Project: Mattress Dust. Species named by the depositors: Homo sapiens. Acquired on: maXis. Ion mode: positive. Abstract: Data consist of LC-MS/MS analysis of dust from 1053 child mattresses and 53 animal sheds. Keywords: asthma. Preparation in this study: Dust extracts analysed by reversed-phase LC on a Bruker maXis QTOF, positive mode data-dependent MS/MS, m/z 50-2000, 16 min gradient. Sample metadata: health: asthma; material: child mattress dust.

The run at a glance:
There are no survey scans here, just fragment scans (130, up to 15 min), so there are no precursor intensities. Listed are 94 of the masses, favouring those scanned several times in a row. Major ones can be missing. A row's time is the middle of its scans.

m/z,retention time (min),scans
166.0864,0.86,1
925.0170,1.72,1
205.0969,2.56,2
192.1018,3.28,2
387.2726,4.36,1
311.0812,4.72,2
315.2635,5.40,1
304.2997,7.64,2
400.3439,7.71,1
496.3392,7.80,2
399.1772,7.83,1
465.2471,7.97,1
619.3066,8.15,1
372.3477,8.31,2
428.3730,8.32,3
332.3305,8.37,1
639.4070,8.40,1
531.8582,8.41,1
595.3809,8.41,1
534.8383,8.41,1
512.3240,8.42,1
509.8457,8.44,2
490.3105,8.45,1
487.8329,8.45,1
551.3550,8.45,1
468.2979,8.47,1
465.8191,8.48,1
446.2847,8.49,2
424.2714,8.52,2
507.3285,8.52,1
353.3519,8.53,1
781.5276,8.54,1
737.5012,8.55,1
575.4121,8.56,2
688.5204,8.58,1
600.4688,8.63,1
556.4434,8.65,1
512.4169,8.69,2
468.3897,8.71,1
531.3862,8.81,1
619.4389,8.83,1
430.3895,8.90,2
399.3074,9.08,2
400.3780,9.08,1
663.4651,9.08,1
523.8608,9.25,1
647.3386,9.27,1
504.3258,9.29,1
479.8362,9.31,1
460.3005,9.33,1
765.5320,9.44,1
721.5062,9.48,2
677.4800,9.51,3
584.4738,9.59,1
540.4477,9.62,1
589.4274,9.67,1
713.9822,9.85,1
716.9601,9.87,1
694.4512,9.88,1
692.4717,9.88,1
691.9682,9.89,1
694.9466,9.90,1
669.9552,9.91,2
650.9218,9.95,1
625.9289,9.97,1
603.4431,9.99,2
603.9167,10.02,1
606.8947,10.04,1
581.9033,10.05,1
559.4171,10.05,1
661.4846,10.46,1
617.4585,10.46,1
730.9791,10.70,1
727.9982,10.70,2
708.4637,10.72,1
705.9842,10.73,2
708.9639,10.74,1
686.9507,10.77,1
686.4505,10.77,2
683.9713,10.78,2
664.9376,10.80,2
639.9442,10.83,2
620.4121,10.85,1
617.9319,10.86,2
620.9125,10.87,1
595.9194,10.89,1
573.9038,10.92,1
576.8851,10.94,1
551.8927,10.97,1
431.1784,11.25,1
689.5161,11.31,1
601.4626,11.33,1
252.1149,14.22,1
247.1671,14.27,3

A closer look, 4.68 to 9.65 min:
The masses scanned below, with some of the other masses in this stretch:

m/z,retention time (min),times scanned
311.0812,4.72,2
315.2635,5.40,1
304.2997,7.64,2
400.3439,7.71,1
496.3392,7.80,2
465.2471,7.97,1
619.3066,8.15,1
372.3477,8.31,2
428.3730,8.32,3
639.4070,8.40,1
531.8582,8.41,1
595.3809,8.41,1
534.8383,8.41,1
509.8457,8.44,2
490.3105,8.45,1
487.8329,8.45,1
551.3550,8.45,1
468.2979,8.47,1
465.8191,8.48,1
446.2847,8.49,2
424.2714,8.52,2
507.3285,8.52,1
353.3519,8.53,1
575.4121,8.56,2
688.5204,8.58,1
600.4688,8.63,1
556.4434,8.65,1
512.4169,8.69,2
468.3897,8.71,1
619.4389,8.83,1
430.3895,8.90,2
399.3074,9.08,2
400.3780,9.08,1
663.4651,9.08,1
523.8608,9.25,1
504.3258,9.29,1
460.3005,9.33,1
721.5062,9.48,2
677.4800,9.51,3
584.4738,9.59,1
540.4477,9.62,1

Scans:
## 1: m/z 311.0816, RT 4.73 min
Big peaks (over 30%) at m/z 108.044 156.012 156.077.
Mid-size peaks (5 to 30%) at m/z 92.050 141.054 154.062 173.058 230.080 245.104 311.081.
[M+H]+ of C12H14N4O4S, probably Sulfadimethoxine, COc1cc(NS(=O)(=O)c2ccc(N)cc2)nc(OC)n1.
Structure candidates for C12H14N4O4S [M+H]+, most likely first: Sulfadimethoxine, COc1cc(NS(=O)(=O)c2ccc(N)cc2)nc(OC)n1, p=78%; sulphamoprine, COc1cc(OC)nc(NS(=O)(=O)c2ccc(N)cc2)n1, p=9%; Sulfadoxine, COc1ncnc(NS(=O)(=O)c2ccc(N)cc2)c1OC, p=5%; none of these, p=8%
Peak assignments: 92.050: C6H6N+; 108.044: C6H6NO+; 141.054: C7H9O3+; 154.062: C6H8N3O2+; 156.012: C6H6NO2S+; 156.077: C6H10N3O2+; 245.104: C12H13N4O2+ (H2O2S lost); 311.081: C12H15N4O4S+ precursor

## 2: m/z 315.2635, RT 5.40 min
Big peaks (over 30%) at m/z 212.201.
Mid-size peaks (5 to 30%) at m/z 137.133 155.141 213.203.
[M+H]+ of C17H34N2O3; best candidate, uncertain: 2-[3-(decanoylamino)propyl-dimethylazaniumyl]acetate, CCCCCCCCCC(=O)NCCC[N+](C)(C)CC(=O)[O-].
Structure candidates for C17H34N2O3 [M+H]+, most likely first: 2-[3-(decanoylamino)propyl-dimethylazaniumyl]acetate, CCCCCCCCCC(=O)NCCC[N+](C)(C)CC(=O)[O-], p=54%; none of these, p=46%
Peak assignments: 137.133: C10H17+; 155.141: C10H19O+; 212.201: C13H26NO+

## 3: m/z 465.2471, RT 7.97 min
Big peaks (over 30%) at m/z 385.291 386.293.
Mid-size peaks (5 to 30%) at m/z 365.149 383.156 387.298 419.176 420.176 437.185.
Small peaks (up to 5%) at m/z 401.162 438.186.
[M+Na]+ of C20H42O8S; a weak lead is CCCCCCCCCCCCOCCOCCOCCOCCOS(=O)(=O)O or something close to it.
Peak assignments: 385.291: C20H42NaO5+ (SO3 lost)

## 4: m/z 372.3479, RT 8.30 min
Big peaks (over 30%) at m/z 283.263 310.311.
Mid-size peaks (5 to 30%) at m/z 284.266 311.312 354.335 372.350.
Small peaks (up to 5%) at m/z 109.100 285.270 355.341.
Ion C22H46NO3+, likely [M+H]+ of C22H45NO3; structure open.
Structure candidates for C22H46NO3 [M]+, most likely first: 2-hexadecanoyloxyethyl-(2-hydroxyethyl)-dimethylazanium, CCCCCCCCCCCCCCCC(=O)OCC[N+](C)(C)CCO, p=11%; none of these, p=89%
Peak assignments: 283.263: C18H35O2+ (C4H11NO lost); 310.311: C20H40NO+ (C2H6O2 lost); 354.335: C22H44NO2+ (H2O lost); 372.350: C22H46NO3+ precursor

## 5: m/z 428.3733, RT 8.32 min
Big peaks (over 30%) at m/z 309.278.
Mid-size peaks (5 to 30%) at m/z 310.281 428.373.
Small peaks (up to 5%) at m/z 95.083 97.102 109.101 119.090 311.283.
[M]+ of C25H50NO4; a weak lead is CCCCCCCCC=CCCCCCCCC(=O)OCC[N+](C)(CCO)CCO or something close to it.
Peak assignments: 309.278: C20H37O2+; 428.373: C25H50NO4+ precursor

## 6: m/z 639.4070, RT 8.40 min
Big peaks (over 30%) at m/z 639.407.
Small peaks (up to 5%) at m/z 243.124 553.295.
Likely Nonoxynol-9, CCCCCCCCCc1ccc(OCCOCCOCCOCCOCCOCCOCCOCCOCCO)cc1 or a close isomer (C33H60O10, [M+Na]+). This scan alone may not settle the call.
Structure candidates for C33H60O10 [M+Na]+, most likely first: Nonoxynol-9, CCCCCCCCCc1ccc(OCCOCCOCCOCCOCCOCCOCCOCCOCCO)cc1, p=36%; CCCCCCCCCc1ccccc1OCCOCCOCCOCCOCCOCCOCCOCCOCCO, p=4%; none of these, p=60%
Peak assignments: 243.124: C12H19O5+; 553.295: C27H46NaO10+ (C6H14 lost); 639.407: C33H60NaO10+ precursor

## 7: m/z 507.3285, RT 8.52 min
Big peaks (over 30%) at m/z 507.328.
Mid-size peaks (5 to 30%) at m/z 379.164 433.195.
Best ion formula, uncertain: C29H47O7+. This scan alone may not settle the call.

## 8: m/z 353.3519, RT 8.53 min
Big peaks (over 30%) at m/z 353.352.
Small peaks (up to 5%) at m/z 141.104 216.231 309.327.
Best ion formula, uncertain: C22H45N2O+.
Structure candidates, most likely first: 2-(2-heptadecyl-4,5-dihydroimidazol-1-yl)ethanol, CCCCCCCCCCCCCCCCCC1=NCCN1CCO as [M+H]+, p=40%; CCCCCCCCCCCCCCCC1=NCC[N+]1(CC)CCO as [M]+, p=4%; none of these, p=56%
Peak assignments: 216.231: C13H30NO+; 309.327: C20H41N2+ (C2H4O lost); 353.352: C22H45N2O+ precursor

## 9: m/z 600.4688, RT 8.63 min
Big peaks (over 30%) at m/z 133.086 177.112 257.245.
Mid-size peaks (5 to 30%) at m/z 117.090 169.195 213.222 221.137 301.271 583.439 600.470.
[M+NH4]+ of C30H62O10; a weak lead is Polidocanol, CCCCCCCCCCCCOCCOCCOCCOCCOCCOCCOCCOCCOCCO or something close to it.
Peak assignments: 117.090: C6H13O2+; 169.195: C12H25+; 213.222: C14H29O+; 221.137: C10H21O5+; 257.245: C16H33O2+; 301.271: C18H37O3+; 583.439: C30H63O10+ (NH3 lost); 600.470: C30H66NO10+ precursor

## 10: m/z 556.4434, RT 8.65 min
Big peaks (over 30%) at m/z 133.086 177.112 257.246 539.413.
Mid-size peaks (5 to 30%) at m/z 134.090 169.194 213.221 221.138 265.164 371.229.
[M+NH4]+ of C28H58O9; a weak lead is Octaethylene glycol monododecyl ether, CCCCCCCCCCCCOCCOCCOCCOCCOCCOCCOCCOCCO or something close to it.
Peak assignments: 169.194: C12H25+; 213.221: C14H29O+; 221.138: C10H21O5+; 257.246: C16H33O2+; 265.164: C12H25O6+; 371.229: C16H35O9+; 539.413: C28H59O9+ (NH3 lost)

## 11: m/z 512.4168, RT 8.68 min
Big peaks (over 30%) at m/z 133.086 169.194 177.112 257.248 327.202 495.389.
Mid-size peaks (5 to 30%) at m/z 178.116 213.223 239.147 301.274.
[M+NH4]+ of C26H54O8; a weak lead is Dodecylheptaglycol, CCCCCCCCCCCCOCCOCCOCCOCCOCCOCCOCCO or something close to it.
Peak assignments: 169.194: C12H25+; 213.223: C14H29O+; 239.147: C10H23O6+; 257.248: C16H33O2+; 327.202: C14H31O8+; 495.389: C26H55O8+ (NH3 lost)

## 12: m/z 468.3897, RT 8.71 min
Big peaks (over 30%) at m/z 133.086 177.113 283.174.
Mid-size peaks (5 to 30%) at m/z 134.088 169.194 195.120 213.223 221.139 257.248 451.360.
[M+NH4]+ of C24H50O7; a weak lead is Hexaethylene glycol monododecyl ether, CCCCCCCCCCCCOCCOCCOCCOCCOCCOCCO or something close to it.
Peak assignments: 169.194: C12H25+; 213.223: C14H29O+; 257.248: C16H33O2+; 283.174: C12H27O7+; 451.360: C24H51O7+ (NH3 lost)

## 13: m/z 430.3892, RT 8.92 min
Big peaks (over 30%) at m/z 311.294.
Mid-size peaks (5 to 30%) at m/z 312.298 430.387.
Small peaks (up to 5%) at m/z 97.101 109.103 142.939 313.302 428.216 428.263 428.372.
[M]+ of C25H52NO4; a weak lead is bis(2-hydroxyethyl)-methyl-(2-octadecanoyloxyethyl)azanium, CCCCCCCCCCCCCCCCCC(=O)OCC[N+](C)(CCO)CCO or something close to it.
Peak assignments: 311.294: C20H39O2+; 430.387: C25H52NO4+ precursor

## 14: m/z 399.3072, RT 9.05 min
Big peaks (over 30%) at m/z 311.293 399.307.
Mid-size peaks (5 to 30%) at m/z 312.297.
[M+Na]+ of C21H44O5; a weak lead is 2-[2-[2-(2-tridecan-7-yloxyethoxy)ethoxy]ethoxy]ethanol, CCCCCCC(CCCCCC)OCCOCCOCCOCCO or something close to it. Class: Organooxygen compounds. This ion alone may not settle the call.
Peak assignments: 311.293: C20H39O2+; 399.307: C21H44NaO5+ precursor

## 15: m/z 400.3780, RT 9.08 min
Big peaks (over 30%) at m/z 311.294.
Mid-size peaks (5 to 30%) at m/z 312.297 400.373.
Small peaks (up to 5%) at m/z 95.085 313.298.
[M]+ of C24H50NO3; a weak lead is 2-hydroxyethyl-dimethyl-(2-octadecanoyloxyethyl)azanium, CCCCCCCCCCCCCCCCCC(=O)OCC[N+](C)(C)CCO or something close to it.
Peak assignments: 311.294: C20H39O2+ (C4H11NO lost); 400.373: C24H50NO3+ precursor

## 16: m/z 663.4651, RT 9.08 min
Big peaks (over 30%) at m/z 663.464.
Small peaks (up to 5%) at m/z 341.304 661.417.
Best ion formula, uncertain: C33H68NaO11+. This ion alone may not settle the call.

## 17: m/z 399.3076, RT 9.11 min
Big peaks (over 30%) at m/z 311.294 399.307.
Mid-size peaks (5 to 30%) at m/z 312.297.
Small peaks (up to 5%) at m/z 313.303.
[M+Na]+ of C21H44O5; a weak lead is 2-[2-[2-(2-tridecan-7-yloxyethoxy)ethoxy]ethoxy]ethanol, CCCCCCC(CCCCCC)OCCOCCOCCOCCO or something close to it. This ion alone may not settle the call.
Peak assignments: 311.294: C20H39O2+; 399.307: C21H44NaO5+ precursor

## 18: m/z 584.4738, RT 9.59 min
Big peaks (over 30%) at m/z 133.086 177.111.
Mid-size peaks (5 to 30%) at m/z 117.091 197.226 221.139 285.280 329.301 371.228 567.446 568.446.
[M+NH4]+ of C30H62O9; a weak lead is CCCCCCCCCCCCCCOCCOCCOCCOCCOCCOCCOCCOCCO or something close to it.
Peak assignments: 117.091: C6H13O2+; 197.226: C14H29+; 221.139: C10H21O5+; 285.280: C18H37O2+; 371.228: C16H35O9+; 567.446: C30H63O9+ (NH3 lost); 568.446: C29H62NO9+ (CH4 lost)

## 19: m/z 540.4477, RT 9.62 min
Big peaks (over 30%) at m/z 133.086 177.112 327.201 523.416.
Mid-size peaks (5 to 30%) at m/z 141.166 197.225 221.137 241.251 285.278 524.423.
Ion C28H62NO8+, likely [M+NH4]+ of C28H58O8; structure open. Class: Organooxygen compounds. This scan alone may not settle the call.
Structure candidates for C28H58O8 [M+NH4]+, most likely first: CCCCCCCCCCCCCCOCCOCCOCCOCCOCCOCCOCCO, p=36%; none of these, p=64%
Peak assignments: 197.225: C14H29+; 241.251: C16H33O+; 285.278: C18H37O2+; 327.201: C14H31O8+; 523.416: C28H59O8+ (NH3 lost)

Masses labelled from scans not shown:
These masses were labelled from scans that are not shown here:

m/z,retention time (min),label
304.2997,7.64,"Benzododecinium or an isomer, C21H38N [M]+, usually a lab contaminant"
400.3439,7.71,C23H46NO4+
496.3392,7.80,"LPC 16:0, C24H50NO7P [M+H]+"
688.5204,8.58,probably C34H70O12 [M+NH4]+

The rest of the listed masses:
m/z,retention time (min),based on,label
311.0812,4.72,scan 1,"likely Sulfadimethoxine, C12H14N4O4S [M+H]+, often an added standard"
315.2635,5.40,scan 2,"tentatively 2-[3-(decanoylamino)propyl-dimethylazaniumyl]acetate, C17H34N2O3 [M+H]+, usually a lab contaminant"
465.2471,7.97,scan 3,"tentatively CCCCCCCCCCCCOCCOCCOCCOCCOS(=O)(=O)O or an isomer, C20H42O8S [M+Na]+, usually a lab contaminant"
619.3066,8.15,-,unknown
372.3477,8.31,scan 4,probably C22H45NO3 [M+H]+
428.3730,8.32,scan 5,"tentatively CCCCCCCCC=CCCCCCCCC(=O)OCC[N+](C)(CCO)CCO or an isomer, C25H50NO4 [M]+, usually a lab contaminant"
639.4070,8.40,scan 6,"likely Nonoxynol-9 or an isomer, C33H60O10 [M+Na]+, usually a lab contaminant"
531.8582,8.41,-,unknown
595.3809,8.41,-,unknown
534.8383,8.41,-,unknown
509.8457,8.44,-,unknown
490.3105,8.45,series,"likely an ethoxylated polymer, one of a series 44.026 Da apart in neutral mass"
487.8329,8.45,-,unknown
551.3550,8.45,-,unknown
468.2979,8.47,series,"likely an ethoxylated polymer, one of a series 44.026 Da apart in neutral mass"
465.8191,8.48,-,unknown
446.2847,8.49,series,"likely an ethoxylated polymer, one of a series 44.026 Da apart in neutral mass"
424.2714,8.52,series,"likely an ethoxylated polymer, one of a series 44.026 Da apart in neutral mass"
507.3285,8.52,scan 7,tentatively C29H47O7+
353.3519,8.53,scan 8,tentatively C22H45N2O+
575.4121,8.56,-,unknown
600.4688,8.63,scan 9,"tentatively Polidocanol or an isomer, C30H62O10 [M+NH4]+, usually a lab contaminant"
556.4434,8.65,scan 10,"tentatively Octaethylene glycol monododecyl ether or an isomer, C28H58O9 [M+NH4]+, usually a lab contaminant"
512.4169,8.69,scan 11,"tentatively Dodecylheptaglycol or an isomer, C26H54O8 [M+NH4]+, usually a lab contaminant"
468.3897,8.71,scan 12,"tentatively Hexaethylene glycol monododecyl ether or an isomer, C24H50O7 [M+NH4]+, usually a lab contaminant"
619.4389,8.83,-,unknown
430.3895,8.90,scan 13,"tentatively bis(2-hydroxyethyl)-methyl-(2-octadecanoyloxyethyl)azanium or an isomer, C25H52NO4 [M]+, usually a lab contaminant"
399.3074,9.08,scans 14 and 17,"tentatively 2-[2-[2-(2-tridecan-7-yloxyethoxy)ethoxy]ethoxy]ethanol or an isomer, C21H44O5 [M+Na]+, usually a lab contaminant"
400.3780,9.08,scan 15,"tentatively 2-hydroxyethyl-dimethyl-(2-octadecanoyloxyethyl)azanium or an isomer, C24H50NO3 [M]+, usually a lab contaminant"
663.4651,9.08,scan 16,tentatively C33H68NaO11+
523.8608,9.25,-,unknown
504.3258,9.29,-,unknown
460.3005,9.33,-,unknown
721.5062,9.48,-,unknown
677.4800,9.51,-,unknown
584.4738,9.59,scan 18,"tentatively CCCCCCCCCCCCCCOCCOCCOCCOCCOCCOCCOCCOCCO or an isomer, C30H62O9 [M+NH4]+, usually a lab contaminant"
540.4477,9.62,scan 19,probably C28H58O8 [M+NH4]+